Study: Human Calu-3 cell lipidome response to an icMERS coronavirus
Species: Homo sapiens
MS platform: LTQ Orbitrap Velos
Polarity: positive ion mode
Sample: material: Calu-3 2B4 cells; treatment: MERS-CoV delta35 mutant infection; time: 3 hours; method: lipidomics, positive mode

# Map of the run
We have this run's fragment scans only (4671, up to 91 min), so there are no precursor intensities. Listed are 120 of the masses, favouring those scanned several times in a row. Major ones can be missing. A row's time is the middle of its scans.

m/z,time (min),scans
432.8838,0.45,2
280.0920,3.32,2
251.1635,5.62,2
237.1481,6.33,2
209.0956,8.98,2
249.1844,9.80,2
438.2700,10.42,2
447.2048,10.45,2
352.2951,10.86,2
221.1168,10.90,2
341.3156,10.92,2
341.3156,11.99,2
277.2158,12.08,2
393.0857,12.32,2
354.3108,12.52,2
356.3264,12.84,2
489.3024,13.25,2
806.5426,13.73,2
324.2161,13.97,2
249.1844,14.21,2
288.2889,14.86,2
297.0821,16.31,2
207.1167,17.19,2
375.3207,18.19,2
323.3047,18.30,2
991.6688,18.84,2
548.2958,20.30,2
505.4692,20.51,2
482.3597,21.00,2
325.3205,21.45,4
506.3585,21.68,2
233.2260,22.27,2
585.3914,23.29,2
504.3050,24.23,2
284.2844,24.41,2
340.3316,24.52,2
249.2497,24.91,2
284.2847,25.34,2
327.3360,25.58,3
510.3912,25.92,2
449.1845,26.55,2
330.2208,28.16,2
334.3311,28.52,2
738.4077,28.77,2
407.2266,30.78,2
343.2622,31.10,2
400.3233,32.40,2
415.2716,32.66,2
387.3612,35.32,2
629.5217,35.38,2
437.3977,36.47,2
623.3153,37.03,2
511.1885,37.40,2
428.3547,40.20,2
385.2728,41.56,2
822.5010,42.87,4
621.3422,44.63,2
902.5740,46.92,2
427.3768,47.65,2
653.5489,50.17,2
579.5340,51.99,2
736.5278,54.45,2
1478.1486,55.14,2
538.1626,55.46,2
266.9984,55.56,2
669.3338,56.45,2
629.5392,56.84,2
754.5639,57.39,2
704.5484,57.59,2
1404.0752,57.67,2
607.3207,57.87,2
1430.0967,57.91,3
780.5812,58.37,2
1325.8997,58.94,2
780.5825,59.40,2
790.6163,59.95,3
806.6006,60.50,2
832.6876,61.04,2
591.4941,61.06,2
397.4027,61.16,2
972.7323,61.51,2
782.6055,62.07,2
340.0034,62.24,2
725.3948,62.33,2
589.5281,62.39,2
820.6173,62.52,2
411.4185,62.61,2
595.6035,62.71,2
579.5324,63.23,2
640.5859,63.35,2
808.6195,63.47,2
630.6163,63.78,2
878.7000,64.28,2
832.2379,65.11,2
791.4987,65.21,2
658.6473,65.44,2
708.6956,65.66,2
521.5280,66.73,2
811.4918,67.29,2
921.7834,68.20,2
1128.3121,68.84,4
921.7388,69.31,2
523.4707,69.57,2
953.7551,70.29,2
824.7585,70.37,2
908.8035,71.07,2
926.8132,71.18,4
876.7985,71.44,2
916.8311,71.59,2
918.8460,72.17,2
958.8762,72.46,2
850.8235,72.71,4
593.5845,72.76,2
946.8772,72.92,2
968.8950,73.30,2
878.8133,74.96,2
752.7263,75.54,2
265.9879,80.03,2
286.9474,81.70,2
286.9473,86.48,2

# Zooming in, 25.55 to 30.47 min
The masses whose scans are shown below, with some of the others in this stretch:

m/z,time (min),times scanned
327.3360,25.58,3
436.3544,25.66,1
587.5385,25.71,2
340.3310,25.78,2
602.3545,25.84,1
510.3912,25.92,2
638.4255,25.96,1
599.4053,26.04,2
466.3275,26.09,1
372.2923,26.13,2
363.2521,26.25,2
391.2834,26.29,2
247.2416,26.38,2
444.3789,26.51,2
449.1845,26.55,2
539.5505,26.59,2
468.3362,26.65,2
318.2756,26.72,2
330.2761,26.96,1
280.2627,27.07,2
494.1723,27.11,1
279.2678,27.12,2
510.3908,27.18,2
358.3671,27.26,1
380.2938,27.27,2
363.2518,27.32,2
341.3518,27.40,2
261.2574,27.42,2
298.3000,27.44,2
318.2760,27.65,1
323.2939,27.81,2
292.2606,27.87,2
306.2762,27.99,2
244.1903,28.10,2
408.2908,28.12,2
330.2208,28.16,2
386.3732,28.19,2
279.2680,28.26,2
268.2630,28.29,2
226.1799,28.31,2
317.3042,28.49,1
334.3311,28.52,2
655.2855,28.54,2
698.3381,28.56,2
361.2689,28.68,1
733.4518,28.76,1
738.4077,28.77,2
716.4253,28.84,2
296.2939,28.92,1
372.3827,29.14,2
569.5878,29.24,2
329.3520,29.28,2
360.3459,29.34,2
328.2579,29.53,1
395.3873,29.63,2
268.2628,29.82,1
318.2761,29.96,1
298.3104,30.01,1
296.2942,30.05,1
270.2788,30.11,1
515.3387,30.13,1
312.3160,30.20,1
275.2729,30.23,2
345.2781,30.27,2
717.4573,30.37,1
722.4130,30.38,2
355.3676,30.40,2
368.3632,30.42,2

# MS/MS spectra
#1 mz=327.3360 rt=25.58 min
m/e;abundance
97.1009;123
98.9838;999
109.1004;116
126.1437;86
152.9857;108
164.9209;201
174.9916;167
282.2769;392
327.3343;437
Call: Composition C20H43N2O+; not identified further. A better scan would help confirm this.

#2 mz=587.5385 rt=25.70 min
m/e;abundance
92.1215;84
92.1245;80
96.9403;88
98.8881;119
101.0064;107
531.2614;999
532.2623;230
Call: Ion formula probably C39H71O3+. Another ion of the same compound would help confirm this.

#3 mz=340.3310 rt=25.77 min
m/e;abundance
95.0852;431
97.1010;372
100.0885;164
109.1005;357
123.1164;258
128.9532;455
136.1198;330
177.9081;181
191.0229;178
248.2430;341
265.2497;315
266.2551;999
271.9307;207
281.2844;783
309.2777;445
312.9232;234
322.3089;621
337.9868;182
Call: Small ions: 123.1164 C9H15+, 109.1005 C8H13+, 97.1010 C7H13+, 95.0852 C7H11+. No formula scored well. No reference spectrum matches.

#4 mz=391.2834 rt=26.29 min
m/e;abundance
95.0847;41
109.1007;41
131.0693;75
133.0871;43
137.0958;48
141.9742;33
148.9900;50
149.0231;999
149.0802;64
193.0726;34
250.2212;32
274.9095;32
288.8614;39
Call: Ion C24H39O4+, likely [M+H]+ of C24H38O4; structure open. Class: Benzene and substituted derivatives.
Peak assignments:
- 95.0847 C7H11+
- 109.1007 C8H13+
- 131.0693 C6H11O3+
- 137.0958 C9H13O+
- 149.0231 C8H5O3+
- 149.0802 C6H13O4+
Chance of each structure for C24H38O4 [M+H]+:
- Diisooctyl phthalate, CC(C)CCCCCOC(=O)c1ccccc1C(=O)OCCCCCC(C)C 0.05
- Dioctyl Phthalate, CCCCCCCCOC(=O)c1ccccc1C(=O)OCCCCCCCC 0.05
- Di-n-2-propylpentylphthalate, CCCC(CCC)COC(=O)c1ccccc1C(=O)OCC(CCC)CCC 0.04
- other 0.86

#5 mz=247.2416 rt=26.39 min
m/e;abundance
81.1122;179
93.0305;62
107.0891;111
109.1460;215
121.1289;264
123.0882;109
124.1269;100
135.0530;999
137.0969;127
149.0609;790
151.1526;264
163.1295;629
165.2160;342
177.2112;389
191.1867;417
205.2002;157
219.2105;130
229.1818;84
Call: Composition C18H31+; not identified further. A better scan would help confirm this. Some main peaks are unassigned, so the spectrum may be mixed.

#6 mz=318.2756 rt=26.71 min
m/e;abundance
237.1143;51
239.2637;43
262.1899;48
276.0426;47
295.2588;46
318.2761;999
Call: Composition C19H37NNaO+; not identified further. Another ion of the same compound would help confirm this.

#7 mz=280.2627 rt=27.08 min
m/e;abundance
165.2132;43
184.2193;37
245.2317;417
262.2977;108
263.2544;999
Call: Composition C18H34NO+; not identified further. A better scan would help confirm this. Some main peaks are unassigned, so the spectrum may be mixed.

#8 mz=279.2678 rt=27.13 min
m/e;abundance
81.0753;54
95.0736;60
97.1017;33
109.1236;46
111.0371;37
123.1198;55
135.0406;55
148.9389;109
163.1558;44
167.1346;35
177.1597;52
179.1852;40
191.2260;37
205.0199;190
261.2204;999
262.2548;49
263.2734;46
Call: Composition C19H35O+; not identified further. A better scan would help confirm this. Some main peaks are unassigned, so the spectrum may be mixed.

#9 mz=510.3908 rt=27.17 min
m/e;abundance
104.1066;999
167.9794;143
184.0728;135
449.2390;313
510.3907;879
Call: A weak lead: LPC O-18:0, C26H56NO6P, [M+H]+.
Peak assignments:
- 104.1066 C5H14NO+
- 184.0728 C5H15NO4P+
- 510.3907 C26H57NO6P+ precursor

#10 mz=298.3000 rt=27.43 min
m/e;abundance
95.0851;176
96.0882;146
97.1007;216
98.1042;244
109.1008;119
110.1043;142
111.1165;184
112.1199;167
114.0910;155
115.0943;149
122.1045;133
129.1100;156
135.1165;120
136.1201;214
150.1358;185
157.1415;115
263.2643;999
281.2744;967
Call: Neutral losses: NH3 to 281.2744, H2O + NH3 to 263.2643. Small ions: 97.1007 C7H13+, 95.0851 C7H11+. No formula scored well. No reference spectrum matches.

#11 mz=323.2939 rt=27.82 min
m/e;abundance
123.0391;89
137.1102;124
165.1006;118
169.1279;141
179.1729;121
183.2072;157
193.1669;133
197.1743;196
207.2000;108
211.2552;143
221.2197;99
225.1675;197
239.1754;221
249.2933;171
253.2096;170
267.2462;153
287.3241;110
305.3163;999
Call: Composition C21H39O2+; not identified further. A better scan would help confirm this. Some main peaks are unassigned, so the spectrum may be mixed.

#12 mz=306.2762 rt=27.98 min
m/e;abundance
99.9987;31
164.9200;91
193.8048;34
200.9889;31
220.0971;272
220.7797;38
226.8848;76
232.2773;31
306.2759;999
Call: Ion formula probably C18H37NNaO+. Another ion of the same compound would help confirm this.

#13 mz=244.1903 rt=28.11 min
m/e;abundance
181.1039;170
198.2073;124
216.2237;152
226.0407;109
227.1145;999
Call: Ion formula probably C13H26NO3+. Some main peaks are unassigned, so the spectrum may be mixed.

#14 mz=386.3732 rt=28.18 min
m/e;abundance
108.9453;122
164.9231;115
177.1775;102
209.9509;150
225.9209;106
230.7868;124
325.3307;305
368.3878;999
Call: Composition C22H48N3O2+; not identified further. A better scan would help confirm this.

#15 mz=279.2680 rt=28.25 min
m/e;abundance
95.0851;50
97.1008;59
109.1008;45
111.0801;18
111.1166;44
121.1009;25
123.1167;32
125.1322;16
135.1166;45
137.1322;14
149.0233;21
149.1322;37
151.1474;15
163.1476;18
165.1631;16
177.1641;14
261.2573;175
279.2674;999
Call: A weak lead: FA 19:1, C19H36O2, [M+H-H2O]+.
Peak assignments:
- 95.0851 C7H11+
- 97.1008 C7H13+
- 109.1008 C8H13+
- 111.0801 C7H11O+
- 111.1166 C8H15+
- 121.1009 C9H13+
- 123.1167 C9H15+
- 125.1322 C9H17+
- 135.1166 C10H15+
- 137.1322 C10H17+
- 149.1322 C11H17+
- 151.1474 C11H19+
- 163.1476 C12H19+
- 165.1631 C12H21+
- 177.1641 C13H21+
- 261.2573 C19H33+
- 279.2674 C19H35O+ precursor

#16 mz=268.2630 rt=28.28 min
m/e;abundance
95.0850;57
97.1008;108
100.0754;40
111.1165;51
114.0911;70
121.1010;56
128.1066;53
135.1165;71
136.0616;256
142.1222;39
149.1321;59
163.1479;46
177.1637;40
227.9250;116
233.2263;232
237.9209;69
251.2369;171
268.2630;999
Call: Ion formula probably C17H34NO+.
Peak assignments:
- 95.0850 C7H11+
- 97.1008 C7H13+
- 100.0754 C5H10NO+
- 111.1165 C8H15+
- 114.0911 C6H12NO+
- 121.1010 C9H13+
- 128.1066 C7H14NO+
- 135.1165 C10H15+
- 142.1222 C8H16NO+
- 233.2263 C17H29+
- 251.2369 C17H31O+
- 268.2630 C17H34NO+ precursor

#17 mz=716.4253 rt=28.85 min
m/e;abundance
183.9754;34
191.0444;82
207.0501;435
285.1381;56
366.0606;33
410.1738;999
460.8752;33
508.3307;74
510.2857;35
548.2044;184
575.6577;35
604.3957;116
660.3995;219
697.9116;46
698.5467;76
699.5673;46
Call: Formula candidates: C42H58N3O7+ 0.10. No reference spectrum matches.

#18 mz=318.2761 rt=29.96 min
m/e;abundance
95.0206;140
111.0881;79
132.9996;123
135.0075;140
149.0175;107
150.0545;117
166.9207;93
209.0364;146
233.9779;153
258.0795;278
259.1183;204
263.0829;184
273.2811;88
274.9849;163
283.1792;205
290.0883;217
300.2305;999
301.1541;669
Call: Composition C19H37NNaO+; not identified further. Another ion of the same compound would help confirm this. Some main peaks are unassigned, so the spectrum may be mixed.

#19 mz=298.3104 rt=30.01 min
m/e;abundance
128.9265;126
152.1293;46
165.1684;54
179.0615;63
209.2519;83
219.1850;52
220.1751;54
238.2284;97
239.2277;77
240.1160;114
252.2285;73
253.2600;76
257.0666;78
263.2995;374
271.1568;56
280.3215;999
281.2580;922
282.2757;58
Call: Ion formula probably C19H40NO+. A better scan would help confirm this. Some main peaks are unassigned, so the spectrum may be mixed.

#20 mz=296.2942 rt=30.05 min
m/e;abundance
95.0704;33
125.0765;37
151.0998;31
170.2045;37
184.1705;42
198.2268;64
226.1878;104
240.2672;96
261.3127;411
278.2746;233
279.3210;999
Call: Ion formula probably C19H38NO+. A better scan would help confirm this. Some main peaks are unassigned, so the spectrum may be mixed.

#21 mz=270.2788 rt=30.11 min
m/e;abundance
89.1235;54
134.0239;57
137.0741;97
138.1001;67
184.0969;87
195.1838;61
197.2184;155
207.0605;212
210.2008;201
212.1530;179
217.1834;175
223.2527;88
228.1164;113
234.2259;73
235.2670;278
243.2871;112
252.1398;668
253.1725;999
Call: Ion formula probably C17H36NO+. A better scan would help confirm this. Some main peaks are unassigned, so the spectrum may be mixed.

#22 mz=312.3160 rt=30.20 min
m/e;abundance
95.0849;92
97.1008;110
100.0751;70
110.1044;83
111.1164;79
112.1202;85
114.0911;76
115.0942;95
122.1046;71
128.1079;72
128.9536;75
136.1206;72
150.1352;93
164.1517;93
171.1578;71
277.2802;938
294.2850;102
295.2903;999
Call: Neutral losses: NH3 to 295.2903, H2O + NH3 to 277.2802. Small ions: 111.1164 C8H15+, 97.1008 C7H13+, 95.0849 C7H11+. No formula scored well. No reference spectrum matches.

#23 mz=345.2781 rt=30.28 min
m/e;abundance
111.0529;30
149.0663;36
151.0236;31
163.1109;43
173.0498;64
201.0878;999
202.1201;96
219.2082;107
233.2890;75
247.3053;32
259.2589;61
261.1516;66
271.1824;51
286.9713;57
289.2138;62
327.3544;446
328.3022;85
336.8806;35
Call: Composition C23H37O2+; not identified further. A better scan would help confirm this. Some main peaks are unassigned, so the spectrum may be mixed.

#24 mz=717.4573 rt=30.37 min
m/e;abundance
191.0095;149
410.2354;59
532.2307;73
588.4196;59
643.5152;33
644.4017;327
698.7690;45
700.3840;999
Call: Ion formula probably C42H61N4O6+. A better scan would help confirm this. Some main peaks are unassigned, so the spectrum may be mixed.

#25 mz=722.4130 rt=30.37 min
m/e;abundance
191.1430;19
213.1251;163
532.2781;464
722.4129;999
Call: Tentatively Antioxidant TH-1790, Cc1cc(C(C)(C)C)c(O)c(C)c1Cn1c(=O)n(Cc2c(C)cc(C(C)(C)C)c(O)c2C)c(=O)n(Cc2c(C)cc(C(C)(C)C)c(O)c2C)c1=O (C42H57N3O6, [M+Na]+).
Peak assignments:
- 191.1430 C13H19O+
- 213.1251 C13H18NaO+
- 722.4129 C42H57N3NaO6+ precursor
Chance of each structure for C42H57N3O6 [M+Na]+:
- Antioxidant TH-1790, Cc1cc(C(C)(C)C)c(O)c(C)c1Cn1c(=O)n(Cc2c(C)cc(C(C)(C)C)c(O)c2C)c(=O)n(Cc2c(C)cc(C(C)(C)C)c(O)c2C)c1=O 0.57
- CCc1cc(Cn2c(=O)n(Cc3cc(CC)c(O)c(C(C)(C)C)c3)c(=O)n(Cc3cc(CC)c(O)c(C(C)(C)C)c3)c2=O)cc(C(C)(C)C)c1O 0.04
- CC(C)c1cc(Cn2c(=O)n(Cc3cc(C(C)C)c(O)c(C(C)C)c3)c(=O)n(Cc3cc(C(C)C)c(O)c(C(C)C)c3)c2=O)cc(C(C)C)c1O 0.04
- other 0.35

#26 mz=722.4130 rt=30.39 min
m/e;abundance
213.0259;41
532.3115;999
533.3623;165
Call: Ion formula probably C42H57N3NaO6+. A better scan would help confirm this.

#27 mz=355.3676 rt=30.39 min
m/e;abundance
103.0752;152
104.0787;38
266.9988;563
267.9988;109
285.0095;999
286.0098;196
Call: Reads as siloxane background ion.

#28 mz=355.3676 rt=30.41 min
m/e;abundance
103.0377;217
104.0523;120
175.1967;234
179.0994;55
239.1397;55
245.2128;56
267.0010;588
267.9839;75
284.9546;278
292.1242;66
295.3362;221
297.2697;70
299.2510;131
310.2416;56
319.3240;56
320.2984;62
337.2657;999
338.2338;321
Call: Reads as siloxane background ion. A better scan would help confirm this.

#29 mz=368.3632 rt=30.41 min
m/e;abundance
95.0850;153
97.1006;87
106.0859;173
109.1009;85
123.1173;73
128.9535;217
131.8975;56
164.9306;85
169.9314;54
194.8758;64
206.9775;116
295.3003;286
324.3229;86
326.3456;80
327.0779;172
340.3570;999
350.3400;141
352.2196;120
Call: Small ions: 123.1173 C9H15+, 109.1009 C8H13+, 106.0859 C4H12NO2+, 97.1006 C7H13+, 95.0850 C7H11+. Formula candidates: C22H46N3O+ 0.11. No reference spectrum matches.

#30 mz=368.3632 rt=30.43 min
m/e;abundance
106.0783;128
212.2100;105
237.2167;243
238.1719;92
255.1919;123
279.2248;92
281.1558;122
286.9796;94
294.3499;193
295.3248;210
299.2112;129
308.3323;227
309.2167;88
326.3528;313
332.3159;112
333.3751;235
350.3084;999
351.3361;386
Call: Neutral losses: NH3 to 351.3361, C2H2O to 326.3528. No formula scored well. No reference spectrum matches.

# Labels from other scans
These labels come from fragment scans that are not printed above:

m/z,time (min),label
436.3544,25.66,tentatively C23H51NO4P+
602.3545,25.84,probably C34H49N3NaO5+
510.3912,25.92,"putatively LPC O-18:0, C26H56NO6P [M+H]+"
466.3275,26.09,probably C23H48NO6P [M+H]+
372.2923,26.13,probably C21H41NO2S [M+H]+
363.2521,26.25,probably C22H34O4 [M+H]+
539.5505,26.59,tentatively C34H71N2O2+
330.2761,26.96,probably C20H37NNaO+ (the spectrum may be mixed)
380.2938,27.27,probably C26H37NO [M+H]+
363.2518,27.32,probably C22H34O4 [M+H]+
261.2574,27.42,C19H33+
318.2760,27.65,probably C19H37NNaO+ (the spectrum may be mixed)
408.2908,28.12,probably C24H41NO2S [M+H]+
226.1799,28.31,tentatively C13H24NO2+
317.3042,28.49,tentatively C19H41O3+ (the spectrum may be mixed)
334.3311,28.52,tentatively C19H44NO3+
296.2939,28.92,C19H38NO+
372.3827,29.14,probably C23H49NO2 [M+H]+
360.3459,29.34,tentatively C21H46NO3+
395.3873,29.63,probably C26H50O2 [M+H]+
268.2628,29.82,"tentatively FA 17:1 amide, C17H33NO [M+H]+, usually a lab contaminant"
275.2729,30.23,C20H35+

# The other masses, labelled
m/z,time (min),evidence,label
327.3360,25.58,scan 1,probably C20H43N2O+
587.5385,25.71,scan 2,tentatively C39H71O3+
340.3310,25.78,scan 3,unlabelled
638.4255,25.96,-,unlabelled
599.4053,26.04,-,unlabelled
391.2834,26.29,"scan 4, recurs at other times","probably C24H38O4 [M+H]+ (perhaps background, or a peak's tail)"
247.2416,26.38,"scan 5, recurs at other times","probably C18H31+ (the spectrum may be mixed) (perhaps background, or a peak's tail)"
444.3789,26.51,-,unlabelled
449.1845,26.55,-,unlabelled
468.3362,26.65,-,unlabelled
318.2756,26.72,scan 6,probably C19H37NNaO+
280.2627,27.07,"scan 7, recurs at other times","probably C18H34NO+ (the spectrum may be mixed) (perhaps background, or a peak's tail)"
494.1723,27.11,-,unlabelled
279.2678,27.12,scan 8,probably C19H35O+ (the spectrum may be mixed)
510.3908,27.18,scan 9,"tentatively LPC O-18:0, C26H56NO6P [M+H]+"
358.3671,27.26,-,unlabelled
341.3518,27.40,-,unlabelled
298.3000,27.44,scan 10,unlabelled
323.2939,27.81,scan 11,probably C21H39O2+ (the spectrum may be mixed)
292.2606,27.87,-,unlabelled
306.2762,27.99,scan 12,tentatively C18H37NNaO+
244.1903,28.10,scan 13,tentatively C13H26NO3+ (the spectrum may be mixed)
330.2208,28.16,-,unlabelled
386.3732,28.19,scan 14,probably C22H48N3O2+
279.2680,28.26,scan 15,"tentatively FA 19:1, C19H36O2 [M+H-H2O]+"
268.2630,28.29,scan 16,tentatively C17H34NO+
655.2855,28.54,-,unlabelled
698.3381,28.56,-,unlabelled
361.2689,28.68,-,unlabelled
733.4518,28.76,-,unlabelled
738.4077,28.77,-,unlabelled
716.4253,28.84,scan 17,unlabelled
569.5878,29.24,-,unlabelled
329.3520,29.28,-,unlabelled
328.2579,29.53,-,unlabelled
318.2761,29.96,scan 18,probably C19H37NNaO+ (the spectrum may be mixed)
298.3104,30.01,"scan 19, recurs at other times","tentatively C19H40NO+ (the spectrum may be mixed) (perhaps background, or a peak's tail)"
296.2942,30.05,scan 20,tentatively C19H38NO+ (the spectrum may be mixed)
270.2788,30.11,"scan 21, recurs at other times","tentatively C17H36NO+ (the spectrum may be mixed) (perhaps background, or a peak's tail)"
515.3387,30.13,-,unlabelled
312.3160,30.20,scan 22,unlabelled
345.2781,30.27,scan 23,probably C23H37O2+ (the spectrum may be mixed)
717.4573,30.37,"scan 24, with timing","probably [M+NH4]+ of the molecule that gives 722.4130 (tentatively Antioxidant TH-1790), usually a lab contaminant"
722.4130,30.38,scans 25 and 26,"tentatively Antioxidant TH-1790, C42H57N3O6 [M+Na]+, usually a lab contaminant"
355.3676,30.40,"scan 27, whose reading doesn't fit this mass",unlabelled
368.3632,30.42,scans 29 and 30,unlabelled

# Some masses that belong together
- At 30.38 min, 2 masses probably come from one molecule, tentatively Antioxidant TH-1790 (C42H57N3O6), usually a lab contaminant: 722.4130 [M+Na]+ and 717.4573 [M+NH4]+.